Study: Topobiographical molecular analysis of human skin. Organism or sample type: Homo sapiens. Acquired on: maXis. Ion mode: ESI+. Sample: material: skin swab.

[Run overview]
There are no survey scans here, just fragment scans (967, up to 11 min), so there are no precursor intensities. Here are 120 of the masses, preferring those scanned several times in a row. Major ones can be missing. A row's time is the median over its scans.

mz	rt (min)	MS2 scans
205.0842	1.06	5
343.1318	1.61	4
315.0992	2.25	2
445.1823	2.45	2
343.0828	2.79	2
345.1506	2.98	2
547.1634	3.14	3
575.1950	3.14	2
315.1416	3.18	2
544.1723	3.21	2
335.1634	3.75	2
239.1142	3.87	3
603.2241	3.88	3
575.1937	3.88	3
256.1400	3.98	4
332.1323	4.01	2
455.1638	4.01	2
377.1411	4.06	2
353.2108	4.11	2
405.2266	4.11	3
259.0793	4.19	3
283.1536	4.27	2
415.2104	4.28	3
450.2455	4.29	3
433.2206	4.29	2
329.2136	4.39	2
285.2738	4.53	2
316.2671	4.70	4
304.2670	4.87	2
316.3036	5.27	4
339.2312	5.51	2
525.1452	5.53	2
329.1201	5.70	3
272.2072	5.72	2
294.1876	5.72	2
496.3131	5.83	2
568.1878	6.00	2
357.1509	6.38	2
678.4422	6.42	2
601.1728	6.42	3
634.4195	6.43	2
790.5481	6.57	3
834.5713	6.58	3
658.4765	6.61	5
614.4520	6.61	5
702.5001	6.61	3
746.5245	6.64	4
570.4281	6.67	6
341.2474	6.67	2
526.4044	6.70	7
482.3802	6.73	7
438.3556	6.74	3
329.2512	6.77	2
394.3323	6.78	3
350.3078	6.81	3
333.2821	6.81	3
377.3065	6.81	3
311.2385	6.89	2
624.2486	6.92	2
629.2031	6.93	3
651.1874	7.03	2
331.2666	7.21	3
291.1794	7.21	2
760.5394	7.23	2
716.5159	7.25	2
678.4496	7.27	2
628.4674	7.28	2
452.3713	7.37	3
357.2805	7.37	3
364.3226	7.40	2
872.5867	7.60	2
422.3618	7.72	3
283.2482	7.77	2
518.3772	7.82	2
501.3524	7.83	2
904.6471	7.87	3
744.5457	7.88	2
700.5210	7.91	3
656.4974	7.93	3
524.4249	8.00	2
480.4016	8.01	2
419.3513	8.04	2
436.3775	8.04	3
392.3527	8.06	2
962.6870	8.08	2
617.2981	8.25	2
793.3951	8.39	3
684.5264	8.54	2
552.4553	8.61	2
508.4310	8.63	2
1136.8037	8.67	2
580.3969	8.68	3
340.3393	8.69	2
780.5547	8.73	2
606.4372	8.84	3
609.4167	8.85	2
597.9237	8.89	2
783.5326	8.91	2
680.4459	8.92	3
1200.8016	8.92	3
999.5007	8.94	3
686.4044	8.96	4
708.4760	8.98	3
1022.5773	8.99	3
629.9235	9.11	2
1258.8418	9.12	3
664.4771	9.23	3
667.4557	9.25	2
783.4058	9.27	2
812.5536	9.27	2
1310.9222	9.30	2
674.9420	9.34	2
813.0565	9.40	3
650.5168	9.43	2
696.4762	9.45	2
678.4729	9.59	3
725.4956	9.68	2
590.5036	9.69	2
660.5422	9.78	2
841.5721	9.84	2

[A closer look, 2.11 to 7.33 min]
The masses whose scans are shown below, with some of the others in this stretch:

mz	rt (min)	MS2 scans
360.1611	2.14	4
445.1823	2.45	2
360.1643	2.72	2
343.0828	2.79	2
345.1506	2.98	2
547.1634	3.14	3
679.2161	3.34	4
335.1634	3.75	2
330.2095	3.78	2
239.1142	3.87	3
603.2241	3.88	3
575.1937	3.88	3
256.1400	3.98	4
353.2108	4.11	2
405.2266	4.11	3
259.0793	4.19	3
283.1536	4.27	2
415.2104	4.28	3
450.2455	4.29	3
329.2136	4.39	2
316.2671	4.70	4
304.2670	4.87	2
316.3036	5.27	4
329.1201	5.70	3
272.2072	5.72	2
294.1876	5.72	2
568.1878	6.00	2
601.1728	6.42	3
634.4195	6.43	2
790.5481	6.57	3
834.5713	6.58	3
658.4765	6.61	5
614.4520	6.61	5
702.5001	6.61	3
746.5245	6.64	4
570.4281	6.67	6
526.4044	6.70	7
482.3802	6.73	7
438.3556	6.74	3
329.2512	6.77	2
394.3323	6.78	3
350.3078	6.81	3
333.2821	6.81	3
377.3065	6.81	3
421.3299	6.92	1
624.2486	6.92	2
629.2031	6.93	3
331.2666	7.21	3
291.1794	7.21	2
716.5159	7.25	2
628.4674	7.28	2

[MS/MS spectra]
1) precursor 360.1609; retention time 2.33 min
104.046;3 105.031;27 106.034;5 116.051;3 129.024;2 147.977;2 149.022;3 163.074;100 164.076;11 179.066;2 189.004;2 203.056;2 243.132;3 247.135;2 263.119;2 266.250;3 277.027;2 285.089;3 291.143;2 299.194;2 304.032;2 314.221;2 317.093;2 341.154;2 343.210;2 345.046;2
Ion C16H26NO8+, likely [M+NH4]+ of C16H22O8; structure open. This scan alone may not settle the call. Estimated probability 0.73.
Assigned peaks: m/z 105.031 C7H5O+; m/z 163.074 C10H11O2+

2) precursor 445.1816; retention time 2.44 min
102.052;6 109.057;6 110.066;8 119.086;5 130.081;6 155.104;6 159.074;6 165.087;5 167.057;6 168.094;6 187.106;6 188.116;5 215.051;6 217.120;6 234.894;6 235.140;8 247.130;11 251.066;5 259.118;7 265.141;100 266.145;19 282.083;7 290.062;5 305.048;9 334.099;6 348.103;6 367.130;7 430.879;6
Tentative composition C22H30NaO8+. This scan alone may not settle the call. Estimated probability 0.69.
Assigned peaks: m/z 119.086 C9H11+; m/z 155.104 C7H16NaO2+; m/z 165.087 C8H14NaO2+; m/z 187.106 C11H16NaO+; m/z 215.051 C7H12NaO6+; m/z 251.066 C14H12NaO3+; m/z 259.118 C12H19O6+

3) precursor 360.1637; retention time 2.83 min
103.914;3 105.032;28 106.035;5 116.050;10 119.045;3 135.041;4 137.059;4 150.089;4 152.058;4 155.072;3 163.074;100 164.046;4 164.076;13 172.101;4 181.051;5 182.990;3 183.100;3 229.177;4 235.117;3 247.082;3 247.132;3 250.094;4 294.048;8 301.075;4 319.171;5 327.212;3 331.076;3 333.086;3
Tentative composition C16H26NO8+. This scan alone may not settle the call. Estimated probability 0.71.
Assigned peaks: m/z 105.032 C7H5O+; m/z 150.089 C9H12NO+; m/z 163.074 C10H11O2+

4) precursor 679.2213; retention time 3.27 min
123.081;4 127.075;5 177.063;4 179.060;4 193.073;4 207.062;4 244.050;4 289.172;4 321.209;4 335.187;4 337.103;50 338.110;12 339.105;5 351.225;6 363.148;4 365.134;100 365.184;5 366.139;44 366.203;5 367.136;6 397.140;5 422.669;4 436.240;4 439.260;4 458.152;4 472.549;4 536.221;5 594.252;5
Tentative composition C30H40NaO16+. This ion alone may not settle the call. Estimated probability 0.58.
Assigned peaks: m/z 123.081 C8H11O+; m/z 127.075 C7H11O2+; m/z 289.172 C16H26NaO3+; m/z 335.187 C19H27O5+; m/z 351.225 C22H32NaO2+; m/z 363.148 C12H27O12+

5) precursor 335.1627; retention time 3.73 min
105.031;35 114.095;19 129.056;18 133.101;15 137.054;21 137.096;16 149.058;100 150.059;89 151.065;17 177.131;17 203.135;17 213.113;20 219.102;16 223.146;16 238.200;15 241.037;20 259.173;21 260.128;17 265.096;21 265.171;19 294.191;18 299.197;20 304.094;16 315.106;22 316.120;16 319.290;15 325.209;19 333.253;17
Tentative composition C20H24NaO3+. This ion alone may not settle the call. Much of the strong signal is not assigned to this ion.

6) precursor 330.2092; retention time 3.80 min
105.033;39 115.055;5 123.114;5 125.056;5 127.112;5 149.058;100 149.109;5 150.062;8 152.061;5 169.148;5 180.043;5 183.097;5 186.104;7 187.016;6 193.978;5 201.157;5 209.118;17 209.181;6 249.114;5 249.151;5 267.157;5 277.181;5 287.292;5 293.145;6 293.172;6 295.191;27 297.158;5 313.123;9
Tentative composition C20H28NO3+. Estimated probability 0.58.
Assigned peaks: m/z 105.033 C7H5O+; m/z 115.055 C9H7+; m/z 127.112 C8H15O+; m/z 149.058 C9H9O2+

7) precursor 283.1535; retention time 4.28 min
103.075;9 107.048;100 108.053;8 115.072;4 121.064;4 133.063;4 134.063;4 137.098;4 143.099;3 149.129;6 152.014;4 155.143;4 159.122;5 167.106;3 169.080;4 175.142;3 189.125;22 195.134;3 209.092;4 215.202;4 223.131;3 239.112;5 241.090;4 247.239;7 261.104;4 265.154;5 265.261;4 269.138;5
Tentative composition C15H23O5+. Estimated probability 0.60.
Assigned peaks: m/z 103.075 C5H11O2+; m/z 107.048 C7H7O+; m/z 189.125 C13H17O+ loss of C2H6O4; m/z 269.138 C14H21O5+ loss of CH2

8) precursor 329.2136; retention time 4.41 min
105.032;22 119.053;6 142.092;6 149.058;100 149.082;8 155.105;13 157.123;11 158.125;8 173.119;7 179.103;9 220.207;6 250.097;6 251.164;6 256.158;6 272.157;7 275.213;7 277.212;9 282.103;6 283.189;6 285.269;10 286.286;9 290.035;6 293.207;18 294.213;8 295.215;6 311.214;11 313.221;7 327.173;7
Tentative composition C21H29O3+. This scan alone may not settle the call. Estimated probability 0.63.
Assigned peaks: m/z 105.032 C7H5O+; m/z 149.058 C9H9O2+; m/z 155.105 C9H15O2+; m/z 251.164 C15H23O3+ loss of C6H6

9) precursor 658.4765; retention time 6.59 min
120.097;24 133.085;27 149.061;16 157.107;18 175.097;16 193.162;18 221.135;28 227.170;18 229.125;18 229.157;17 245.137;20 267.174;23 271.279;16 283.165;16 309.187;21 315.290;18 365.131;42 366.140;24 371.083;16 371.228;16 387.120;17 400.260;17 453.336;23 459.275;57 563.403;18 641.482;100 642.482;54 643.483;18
Tentative composition C32H68NO12+. The call may need more than this one scan.

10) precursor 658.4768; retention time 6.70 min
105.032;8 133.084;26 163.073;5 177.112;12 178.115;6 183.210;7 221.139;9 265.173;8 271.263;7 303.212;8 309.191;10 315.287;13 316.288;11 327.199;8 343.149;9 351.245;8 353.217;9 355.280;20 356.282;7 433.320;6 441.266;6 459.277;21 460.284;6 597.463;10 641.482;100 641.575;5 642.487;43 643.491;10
Tentative composition C32H68NO12+. The call may need more than this one scan.

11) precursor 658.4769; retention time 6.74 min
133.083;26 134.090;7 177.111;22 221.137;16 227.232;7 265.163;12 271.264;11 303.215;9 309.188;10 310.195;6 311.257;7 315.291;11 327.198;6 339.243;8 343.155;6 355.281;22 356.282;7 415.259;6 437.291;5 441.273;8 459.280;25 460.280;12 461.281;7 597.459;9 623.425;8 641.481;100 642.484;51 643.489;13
Tentative composition C32H68NO12+. The call may need more than this one scan.

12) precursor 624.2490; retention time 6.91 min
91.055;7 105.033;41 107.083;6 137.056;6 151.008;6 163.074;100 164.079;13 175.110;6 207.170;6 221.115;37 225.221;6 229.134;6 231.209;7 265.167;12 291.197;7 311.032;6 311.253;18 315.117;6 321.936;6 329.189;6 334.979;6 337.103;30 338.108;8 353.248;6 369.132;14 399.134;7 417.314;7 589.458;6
Tentative composition C26H42NO16+. Estimated probability 0.61.
Assigned peaks: m/z 91.055 C7H7+; m/z 105.033 C7H5O+; m/z 107.083 C8H11+; m/z 163.074 C10H11O2+; m/z 175.110 C12H15O+; m/z 221.115 C13H17O3+; m/z 225.221 C15H29O+; m/z 231.209 C17H27+; m/z 311.253 C19H35O3+; m/z 315.117 C25H15+; m/z 329.189 C24H25O+; m/z 337.103 C20H17O5+

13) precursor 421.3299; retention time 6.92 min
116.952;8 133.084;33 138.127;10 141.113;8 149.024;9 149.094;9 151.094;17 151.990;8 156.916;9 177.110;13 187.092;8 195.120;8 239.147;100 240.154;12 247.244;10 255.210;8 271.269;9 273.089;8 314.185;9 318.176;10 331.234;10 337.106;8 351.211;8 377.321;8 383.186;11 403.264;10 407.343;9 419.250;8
Tentative composition C26H45O4+. This scan alone may not settle the call. Much of the strong signal is not assigned to this ion.

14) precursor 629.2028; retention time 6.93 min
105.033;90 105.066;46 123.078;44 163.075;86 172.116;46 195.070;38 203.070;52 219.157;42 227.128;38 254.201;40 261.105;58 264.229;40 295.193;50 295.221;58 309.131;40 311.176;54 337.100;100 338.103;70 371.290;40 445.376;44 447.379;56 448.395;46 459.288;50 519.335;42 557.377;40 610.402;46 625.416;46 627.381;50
Tentative composition C26H38NaO16+. This ion alone may not settle the call. Estimated probability 0.75.
Assigned peaks: m/z 105.033 C7H5O+; m/z 163.075 C10H11O2+; m/z 203.070 C12H11O3+; m/z 219.157 C11H23O4+; m/z 227.128 C12H19O4+; m/z 261.105 C13H18NaO4+; m/z 295.221 C16H32NaO3+

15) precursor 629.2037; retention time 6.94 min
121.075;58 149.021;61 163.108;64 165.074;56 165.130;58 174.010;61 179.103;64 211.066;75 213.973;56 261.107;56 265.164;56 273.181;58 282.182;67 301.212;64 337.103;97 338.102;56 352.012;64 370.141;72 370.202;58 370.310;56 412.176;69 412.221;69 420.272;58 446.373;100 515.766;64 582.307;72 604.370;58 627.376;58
Tentative composition C26H38NaO16+. This ion alone may not settle the call.

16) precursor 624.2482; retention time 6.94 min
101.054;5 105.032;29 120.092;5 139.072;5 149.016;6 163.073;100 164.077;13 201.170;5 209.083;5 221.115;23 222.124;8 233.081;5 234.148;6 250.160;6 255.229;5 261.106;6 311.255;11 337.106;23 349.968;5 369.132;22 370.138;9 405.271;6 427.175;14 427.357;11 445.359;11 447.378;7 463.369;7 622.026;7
Tentative composition C26H42NO16+. This scan alone may not settle the call. Estimated probability 0.79.
Assigned peaks: m/z 105.032 C7H5O+; m/z 163.073 C10H11O2+; m/z 221.115 C13H17O3+; m/z 233.081 C13H13O4+; m/z 234.148 C14H20NO2+; m/z 250.160 C18H20N+; m/z 255.229 C16H31O2+; m/z 311.255 C19H35O3+; m/z 337.106 C20H17O5+

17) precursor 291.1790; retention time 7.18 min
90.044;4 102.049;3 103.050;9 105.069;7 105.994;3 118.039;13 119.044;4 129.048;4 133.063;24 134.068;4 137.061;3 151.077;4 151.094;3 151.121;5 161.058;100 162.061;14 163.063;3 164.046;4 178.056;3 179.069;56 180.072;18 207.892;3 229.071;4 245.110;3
Tentative composition C15H23N4O2+. Estimated probability 0.55.
Assigned peaks: m/z 103.050 C3H7N2O2+; m/z 105.069 C8H9+; m/z 118.039 C6H4N3+; m/z 151.121 C9H15N2+; m/z 161.058 C10H9O2+
Ranked candidates for C15H22N4O2 [M+H]+: COc1ccc(C=CC(=O)NCCCCNC(=N)N)cc1 (in silico) (16%); other (84%)

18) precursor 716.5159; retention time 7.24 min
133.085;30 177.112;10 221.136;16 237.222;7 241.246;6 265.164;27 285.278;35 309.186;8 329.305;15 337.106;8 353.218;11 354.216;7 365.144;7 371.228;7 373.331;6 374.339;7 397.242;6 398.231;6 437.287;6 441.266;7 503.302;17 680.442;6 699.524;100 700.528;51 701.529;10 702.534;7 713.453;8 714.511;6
Tentative composition C35H74NO13+. Estimated probability 0.54.
Assigned peaks: m/z 133.085 C6H13O3+; m/z 177.112 C8H17O4+; m/z 221.136 C10H21O5+; m/z 237.222 C16H29O+; m/z 265.164 C12H25O6+; m/z 285.278 C18H37O2+; m/z 329.305 C20H41O3+; m/z 365.144 C15H25O10+; m/z 373.331 C22H45O4+; m/z 374.339 C25H44NO+; m/z 397.242 C18H37O9+; m/z 441.266 C20H41O10+; m/z 503.302 C22H47O12+
Ranked candidates for C35H70O13 [M+NH4]+: CCCCCCCCCCCCCCOCCOCCOCCOCCOCCOCCOCCOCCOCCOCCOC(=O)O (in silico) (14%); other (86%)

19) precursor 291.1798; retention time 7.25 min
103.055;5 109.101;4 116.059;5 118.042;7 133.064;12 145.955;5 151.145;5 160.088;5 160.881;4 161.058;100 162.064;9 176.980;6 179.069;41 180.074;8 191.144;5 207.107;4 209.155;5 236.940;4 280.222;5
Tentative composition C15H23N4O2+. Estimated probability 0.55.
Assigned peaks: m/z 103.055 C8H7+; m/z 133.064 C9H9O+; m/z 161.058 C10H9O2+; m/z 191.144 C13H19O+
Ranked candidates for C15H22N4O2 [M+H]+: COc1ccc(C=CC(=O)NCCCCNC(=N)N)cc1 (in silico) (16%); other (84%)

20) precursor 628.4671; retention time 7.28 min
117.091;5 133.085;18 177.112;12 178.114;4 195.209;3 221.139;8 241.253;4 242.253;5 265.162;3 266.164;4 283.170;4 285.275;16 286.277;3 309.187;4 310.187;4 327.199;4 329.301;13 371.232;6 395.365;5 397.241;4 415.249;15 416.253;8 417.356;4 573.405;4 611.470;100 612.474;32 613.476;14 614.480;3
Tentative composition C34H66N3O5S+. Estimated probability 0.50.
Assigned peaks: m/z 117.091 C6H13O2+; m/z 266.164 C17H20N3+; m/z 285.275 C18H37O2+; m/z 309.187 C18H29O2S+; m/z 327.199 C18H31O3S+; m/z 329.301 C20H41O3+; m/z 371.232 C19H35N2O3S+; m/z 415.249 C22H39O5S+; m/z 416.253 C20H38N3O4S+
Ranked candidates for C34H65N3O5S [M+H]+: Squalamine, CC(C)C(CCC(C)C1CCC2C3C(O)CC4CC(NCCCNCCCCN)CCC4(C)C3CCC12C)OS(=O)(=O)O (36%); other (64%)

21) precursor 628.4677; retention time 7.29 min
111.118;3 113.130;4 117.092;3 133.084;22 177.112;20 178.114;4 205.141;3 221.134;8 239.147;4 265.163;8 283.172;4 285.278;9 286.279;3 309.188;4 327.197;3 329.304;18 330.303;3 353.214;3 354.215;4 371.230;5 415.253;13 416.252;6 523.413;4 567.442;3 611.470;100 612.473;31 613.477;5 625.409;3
Tentative composition C34H66N3O5S+. Estimated probability 0.50.
Assigned peaks: m/z 265.163 C16H25OS+; m/z 285.278 C18H37O2+; m/z 329.304 C20H41O3+; m/z 415.253 C22H39O5S+; m/z 416.252 C20H38N3O4S+
Ranked candidates for C34H65N3O5S [M+H]+: Squalamine, CC(C)C(CCC(C)C1CCC2C3C(O)CC4CC(NCCCNCCCCN)CCC4(C)C3CCC12C)OS(=O)(=O)O (36%); other (64%)

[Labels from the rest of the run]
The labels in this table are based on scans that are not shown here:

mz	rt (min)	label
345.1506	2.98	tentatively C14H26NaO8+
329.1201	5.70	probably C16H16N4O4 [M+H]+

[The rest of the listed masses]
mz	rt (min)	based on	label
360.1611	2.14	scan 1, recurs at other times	probably C16H22O8 [M+NH4]+ (perhaps background, or a peak's tail)
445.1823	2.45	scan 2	tentatively C22H30NaO8+
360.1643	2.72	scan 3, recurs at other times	tentatively C16H26NO8+ (perhaps background, or a peak's tail)
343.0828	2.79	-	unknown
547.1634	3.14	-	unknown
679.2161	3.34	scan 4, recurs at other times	tentatively C30H40NaO16+ (perhaps background, or a peak's tail)
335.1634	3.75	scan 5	tentatively C20H24NaO3+ (the spectrum may be mixed)
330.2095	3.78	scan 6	tentatively C20H28NO3+
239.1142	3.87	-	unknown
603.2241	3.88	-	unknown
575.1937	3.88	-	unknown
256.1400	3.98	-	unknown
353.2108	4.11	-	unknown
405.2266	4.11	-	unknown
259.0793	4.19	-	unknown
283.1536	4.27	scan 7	tentatively C15H23O5+
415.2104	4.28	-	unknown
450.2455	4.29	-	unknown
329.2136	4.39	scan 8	tentatively C21H29O3+
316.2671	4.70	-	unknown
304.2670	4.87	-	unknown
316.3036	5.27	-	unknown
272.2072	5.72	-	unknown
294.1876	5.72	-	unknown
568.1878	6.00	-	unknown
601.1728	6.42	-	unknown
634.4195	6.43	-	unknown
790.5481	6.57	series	likely a PEG-type polymer or detergent, one of a series 44.026 Da apart in neutral mass
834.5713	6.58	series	likely a PEG-type polymer or detergent, one of a series 44.026 Da apart in neutral mass
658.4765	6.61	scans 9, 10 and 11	tentatively C32H68NO12+, in a PEG-type series, so probably a contaminant
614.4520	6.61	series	likely a PEG-type polymer or detergent, one of a series 44.026 Da apart in neutral mass
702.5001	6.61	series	likely a PEG-type polymer or detergent, one of a series 44.026 Da apart in neutral mass
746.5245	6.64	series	likely a PEG-type polymer or detergent, one of a series 44.026 Da apart in neutral mass
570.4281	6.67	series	likely a PEG-type polymer or detergent, one of a series 44.026 Da apart in neutral mass
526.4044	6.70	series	likely a PEG-type polymer or detergent, one of a series 44.026 Da apart in neutral mass
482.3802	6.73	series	likely a PEG-type polymer or detergent, one of a series 44.026 Da apart in neutral mass
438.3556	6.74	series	likely a PEG-type polymer or detergent, one of a series 44.026 Da apart in neutral mass
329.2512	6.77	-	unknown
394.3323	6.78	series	likely a PEG-type polymer or detergent, one of a series 44.026 Da apart in neutral mass
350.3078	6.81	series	likely a PEG-type polymer or detergent, one of a series 44.026 Da apart in neutral mass
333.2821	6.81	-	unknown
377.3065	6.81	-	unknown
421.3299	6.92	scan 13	tentatively C26H45O4+ (the spectrum may be mixed)
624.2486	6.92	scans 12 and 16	tentatively C26H42NO16+
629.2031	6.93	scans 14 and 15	tentatively C26H38NaO16+
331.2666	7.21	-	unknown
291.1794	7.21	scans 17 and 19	tentatively C15H23N4O2+
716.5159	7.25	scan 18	tentatively C35H74NO13+, in a PEG-type series, so probably a contaminant
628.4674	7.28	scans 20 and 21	tentatively C34H66N3O5S+